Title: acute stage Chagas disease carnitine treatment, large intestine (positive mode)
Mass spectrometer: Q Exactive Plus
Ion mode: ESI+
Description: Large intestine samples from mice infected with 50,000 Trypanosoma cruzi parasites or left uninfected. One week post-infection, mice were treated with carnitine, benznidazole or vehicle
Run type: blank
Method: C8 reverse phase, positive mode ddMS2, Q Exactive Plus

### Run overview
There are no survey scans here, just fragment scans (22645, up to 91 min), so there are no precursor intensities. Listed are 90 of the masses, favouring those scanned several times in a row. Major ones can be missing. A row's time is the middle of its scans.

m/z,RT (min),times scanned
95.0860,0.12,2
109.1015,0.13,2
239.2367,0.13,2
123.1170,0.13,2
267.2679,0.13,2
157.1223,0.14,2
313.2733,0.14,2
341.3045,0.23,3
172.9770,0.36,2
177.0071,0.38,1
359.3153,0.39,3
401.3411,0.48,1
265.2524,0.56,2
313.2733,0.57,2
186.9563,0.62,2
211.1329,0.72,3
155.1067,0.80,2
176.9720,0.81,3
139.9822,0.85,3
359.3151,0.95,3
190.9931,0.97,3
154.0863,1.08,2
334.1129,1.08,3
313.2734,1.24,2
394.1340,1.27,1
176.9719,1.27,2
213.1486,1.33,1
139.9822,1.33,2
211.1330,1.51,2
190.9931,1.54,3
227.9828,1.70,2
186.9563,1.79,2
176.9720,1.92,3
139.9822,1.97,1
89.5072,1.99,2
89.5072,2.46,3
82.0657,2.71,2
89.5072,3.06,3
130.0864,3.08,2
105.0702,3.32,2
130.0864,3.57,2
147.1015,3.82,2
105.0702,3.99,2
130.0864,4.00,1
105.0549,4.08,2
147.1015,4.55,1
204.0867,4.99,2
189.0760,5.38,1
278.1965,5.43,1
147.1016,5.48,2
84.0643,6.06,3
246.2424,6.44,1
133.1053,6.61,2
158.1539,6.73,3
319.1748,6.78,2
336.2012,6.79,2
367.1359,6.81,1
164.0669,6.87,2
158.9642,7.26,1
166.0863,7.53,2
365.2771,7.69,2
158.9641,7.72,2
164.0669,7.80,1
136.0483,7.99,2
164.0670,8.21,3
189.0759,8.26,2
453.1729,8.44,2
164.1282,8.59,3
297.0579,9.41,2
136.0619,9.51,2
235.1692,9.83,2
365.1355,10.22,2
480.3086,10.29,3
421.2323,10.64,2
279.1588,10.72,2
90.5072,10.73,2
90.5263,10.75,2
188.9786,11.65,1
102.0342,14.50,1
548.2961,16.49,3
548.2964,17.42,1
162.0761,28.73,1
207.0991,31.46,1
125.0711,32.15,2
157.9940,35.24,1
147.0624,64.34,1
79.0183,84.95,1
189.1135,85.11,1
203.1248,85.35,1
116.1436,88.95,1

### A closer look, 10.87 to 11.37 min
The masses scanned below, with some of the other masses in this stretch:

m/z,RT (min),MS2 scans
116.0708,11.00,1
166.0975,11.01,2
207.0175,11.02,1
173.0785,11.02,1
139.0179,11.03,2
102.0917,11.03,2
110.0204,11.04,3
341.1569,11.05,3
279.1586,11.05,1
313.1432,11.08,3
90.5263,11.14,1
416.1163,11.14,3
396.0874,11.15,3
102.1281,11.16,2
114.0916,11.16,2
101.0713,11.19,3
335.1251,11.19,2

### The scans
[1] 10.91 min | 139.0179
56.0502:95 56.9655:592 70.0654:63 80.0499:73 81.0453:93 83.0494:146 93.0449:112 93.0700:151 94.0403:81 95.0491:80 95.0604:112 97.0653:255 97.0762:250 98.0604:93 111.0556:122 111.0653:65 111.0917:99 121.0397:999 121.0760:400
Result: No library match. Formula: undetermined.

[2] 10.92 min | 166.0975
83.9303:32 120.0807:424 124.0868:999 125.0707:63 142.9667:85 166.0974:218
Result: Ion C8H12N3O+, likely [M+H]+ of C8H11N3O; structure open. Estimated probability 0.87.
Assigned peaks: 124.0868 C6H10N3+ (C2H2O lost) | 125.0707 C6H9N2O+ (C2H3N lost) | 166.0974 C8H12N3O+ (precursor)

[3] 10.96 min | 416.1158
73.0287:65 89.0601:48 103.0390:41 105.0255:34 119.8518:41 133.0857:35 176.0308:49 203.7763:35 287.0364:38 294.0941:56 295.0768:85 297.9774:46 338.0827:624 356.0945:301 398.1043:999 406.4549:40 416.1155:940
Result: Ion C15H23NNaO11+, likely [M+Na]+ of C15H23NO11; structure open.

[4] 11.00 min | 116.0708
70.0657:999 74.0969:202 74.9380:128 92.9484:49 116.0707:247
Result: [M+H]+ of C5H9NO2; probably Proline, O=C(O)C1CCCN1 or a near isomer. Estimated probability 0.81. Class: Carboxylic acids and derivatives.
Structure candidates for C5H9NO2 [M+H]+, most likely first: Proline, O=C(O)C1CCCN1 (0.40) | 2-(prop-1-enylamino)acetic acid, CC=CNCC(=O)O (0.03) | not listed (0.57)
Assigned peaks: 70.0657 C4H8N+ (CH2O2 lost) | 116.0707 C5H10NO2+ (precursor)

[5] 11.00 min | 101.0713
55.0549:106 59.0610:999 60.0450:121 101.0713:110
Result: Ion C4H9N2O+, likely [M+H]+ of C4H8N2O; structure open. Estimated probability 0.89.
Assigned peaks: 59.0610 C2H7N2+ (C2H2O lost) | 60.0450 C2H6NO+ (C2H3N lost) | 101.0713 C4H9N2O+ (precursor)

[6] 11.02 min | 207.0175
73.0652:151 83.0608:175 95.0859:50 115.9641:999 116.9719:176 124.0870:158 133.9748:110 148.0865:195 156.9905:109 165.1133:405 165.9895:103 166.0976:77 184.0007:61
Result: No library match. Formula: undetermined. Fragments with one fitting formula: 83.0608 C4H7N2+.

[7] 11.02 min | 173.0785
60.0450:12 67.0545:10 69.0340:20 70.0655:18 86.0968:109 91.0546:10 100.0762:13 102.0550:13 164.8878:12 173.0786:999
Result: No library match. Formula: undetermined. Fragments with one fitting formula: 102.0550 C4H8NO2+, 70.0655 C4H8N+.

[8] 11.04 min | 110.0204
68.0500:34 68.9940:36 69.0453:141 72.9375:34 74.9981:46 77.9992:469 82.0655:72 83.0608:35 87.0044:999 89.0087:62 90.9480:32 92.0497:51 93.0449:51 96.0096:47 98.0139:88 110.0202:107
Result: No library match. Formula: undetermined.

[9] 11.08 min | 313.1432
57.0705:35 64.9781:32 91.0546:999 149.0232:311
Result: [M+H]+ of C19H20O4; a weak lead is Benzyl butyl phthalate, CCCCOC(=O)c1ccccc1C(=O)OCc1ccccc1 or something close to it. Estimated probability 0.64. Class: Benzene and substituted derivatives.
Assigned peaks: 91.0546 C7H7+ | 149.0232 C8H5O3+

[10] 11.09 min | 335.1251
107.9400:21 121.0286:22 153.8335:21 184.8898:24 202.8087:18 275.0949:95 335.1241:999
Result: The ion is C19H20NaO4+. Another ion of the same compound would help confirm this.

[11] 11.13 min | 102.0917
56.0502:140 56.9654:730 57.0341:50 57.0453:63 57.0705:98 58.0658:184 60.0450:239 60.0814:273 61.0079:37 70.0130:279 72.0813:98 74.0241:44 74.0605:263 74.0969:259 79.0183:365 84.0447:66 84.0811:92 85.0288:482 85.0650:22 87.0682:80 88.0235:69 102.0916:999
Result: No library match. Formula: undetermined. Mass differences fit CO to 74.0969, C2H4 to 74.0605, C2H2O to 60.0814, C3H6 to 60.0450. Fragments with one fitting formula: 84.0811 C5H10N+, 74.0969 C4H12N+, 74.0605 C3H8NO+.

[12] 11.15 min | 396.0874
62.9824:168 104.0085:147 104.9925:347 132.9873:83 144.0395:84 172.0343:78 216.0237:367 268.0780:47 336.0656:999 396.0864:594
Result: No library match. Formula: undetermined. Mass differences fit C2H4O2 to 336.0656, C6H12O6 to 216.0237.

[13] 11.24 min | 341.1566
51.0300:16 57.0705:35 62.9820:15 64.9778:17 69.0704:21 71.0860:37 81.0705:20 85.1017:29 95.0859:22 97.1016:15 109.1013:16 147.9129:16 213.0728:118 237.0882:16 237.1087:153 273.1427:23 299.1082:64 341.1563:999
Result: Ion C15H26NaO7+, likely [M+Na]+ of C15H26O7; structure open. Estimated probability 0.93.
Structure candidates for C15H26O7 [M+Na]+, most likely first: CC(O)CC(=O)OC(C)CC(=O)OC(C)CC(=O)OC(C)C (in silico) (0.08) | tripropyl 2-hydroxypropane-1,2,3-tricarboxylate, CCCOC(=O)CC(O)(CC(=O)OCCC)C(=O)OCCC (0.03) | not listed (0.89)
Assigned peaks: 57.0705 C4H9+ | 69.0704 C5H9+ | 71.0860 C5H11+ | 81.0705 C6H9+ | 85.1017 C6H13+ | 95.0859 C7H11+ | 97.1016 C7H13+ | 109.1013 C8H13+ | 213.0728 C8H14NaO5+ | 341.1563 C15H26NaO7+ (precursor)

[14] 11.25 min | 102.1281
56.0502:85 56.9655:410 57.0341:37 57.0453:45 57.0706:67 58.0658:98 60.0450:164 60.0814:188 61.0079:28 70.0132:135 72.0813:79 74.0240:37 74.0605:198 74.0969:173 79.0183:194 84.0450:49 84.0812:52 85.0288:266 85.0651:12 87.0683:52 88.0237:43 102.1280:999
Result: Ion C6H16N+, likely [M+H]+ of C6H15N; structure open.

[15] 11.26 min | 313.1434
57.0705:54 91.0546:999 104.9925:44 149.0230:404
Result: [M+H]+ of C19H20O4; a weak lead is Benzyl butyl phthalate, CCCCOC(=O)c1ccccc1C(=O)OCc1ccccc1 or something close to it. Estimated probability 0.63. Class: Benzene and substituted derivatives.
Assigned peaks: 57.0705 C4H9+ | 91.0546 C7H7+ | 149.0230 C8H5O3+

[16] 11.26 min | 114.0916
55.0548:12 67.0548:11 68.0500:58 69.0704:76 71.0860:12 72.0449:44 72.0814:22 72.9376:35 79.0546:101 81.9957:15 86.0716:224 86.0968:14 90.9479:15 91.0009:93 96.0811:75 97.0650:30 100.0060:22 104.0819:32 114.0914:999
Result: [M+H]+ of C6H11NO; best candidate, uncertain: Caprolactam, OC1=NCCCCC1. Estimated probability 0.65.
Structure candidates, most likely first: Caprolactam, OC1=NCCCCC1 as [M+H]+ (0.65) | Aminocaproic acid, NCCCCCC(=O)O as [M+H-H2O]+ (0.04) | not listed (0.31)
Assigned peaks: 55.0548 C4H7+ (C2H5NO lost) | 67.0548 C5H7+ (CH5NO lost) | 68.0500 C4H6N+ (C2H6O lost) | 69.0704 C5H9+ (CH3NO lost) | 71.0860 C5H11+ (HNCO lost) | 72.0449 C3H6NO+ (C3H6 lost) | 72.0814 C4H10N+ (C2H2O lost) | 79.0546 C6H7+ (H2O + NH3 lost) | 86.0968 C5H12N+ (CO lost) | 96.0811 C6H10N+ (H2O lost) | 97.0650 C6H9O+ (NH3 lost) | 114.0914 C6H12NO+ (precursor)

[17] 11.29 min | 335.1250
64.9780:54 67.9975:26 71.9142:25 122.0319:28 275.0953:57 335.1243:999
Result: The ion is C19H20NaO4+. Another ion of the same compound would help confirm this.

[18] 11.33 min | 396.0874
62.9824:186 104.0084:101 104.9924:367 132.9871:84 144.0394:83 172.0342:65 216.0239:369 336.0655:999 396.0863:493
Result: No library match. Formula: undetermined. Mass differences fit C2H4O2 to 336.0655, C6H12O6 to 216.0239.

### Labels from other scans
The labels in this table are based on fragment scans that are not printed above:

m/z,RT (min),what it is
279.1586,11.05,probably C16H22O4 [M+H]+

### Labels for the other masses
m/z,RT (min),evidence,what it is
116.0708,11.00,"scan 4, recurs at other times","likely Proline or an isomer, C5H9NO2 [M+H]+ (perhaps background, or a peak's tail)"
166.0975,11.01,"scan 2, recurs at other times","probably C8H11N3O [M+H]+ (perhaps background, or a peak's tail)"
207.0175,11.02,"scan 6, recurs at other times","not assigned (perhaps background, or a peak's tail)"
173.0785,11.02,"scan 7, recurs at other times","not assigned (perhaps background, or a peak's tail)"
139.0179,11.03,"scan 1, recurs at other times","not assigned (perhaps background, or a peak's tail)"
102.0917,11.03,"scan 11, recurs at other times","not assigned (perhaps background, or a peak's tail)"
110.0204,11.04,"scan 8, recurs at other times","not assigned (perhaps background, or a peak's tail)"
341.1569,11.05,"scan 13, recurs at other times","probably C15H26O7 [M+Na]+ (perhaps background, or a peak's tail)"
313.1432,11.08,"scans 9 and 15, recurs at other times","tentatively Benzyl butyl phthalate or an isomer, C19H20O4 [M+H]+, usually a lab contaminant (perhaps background, or a peak's tail)"
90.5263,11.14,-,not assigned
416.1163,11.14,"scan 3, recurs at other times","probably C15H23NO11 [M+Na]+ (perhaps background, or a peak's tail)"
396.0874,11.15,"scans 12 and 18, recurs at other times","not assigned (perhaps background, or a peak's tail)"
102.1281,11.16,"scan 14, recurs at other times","probably C6H15N [M+H]+ (perhaps background, or a peak's tail)"
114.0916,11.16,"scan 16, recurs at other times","tentatively Caprolactam, C6H11NO [M+H]+, usually a lab contaminant (perhaps background, or a peak's tail)"
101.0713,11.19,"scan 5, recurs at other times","probably C4H8N2O [M+H]+ (perhaps background, or a peak's tail)"
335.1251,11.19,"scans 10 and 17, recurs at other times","probably C19H20NaO4+ (perhaps background, or a peak's tail)"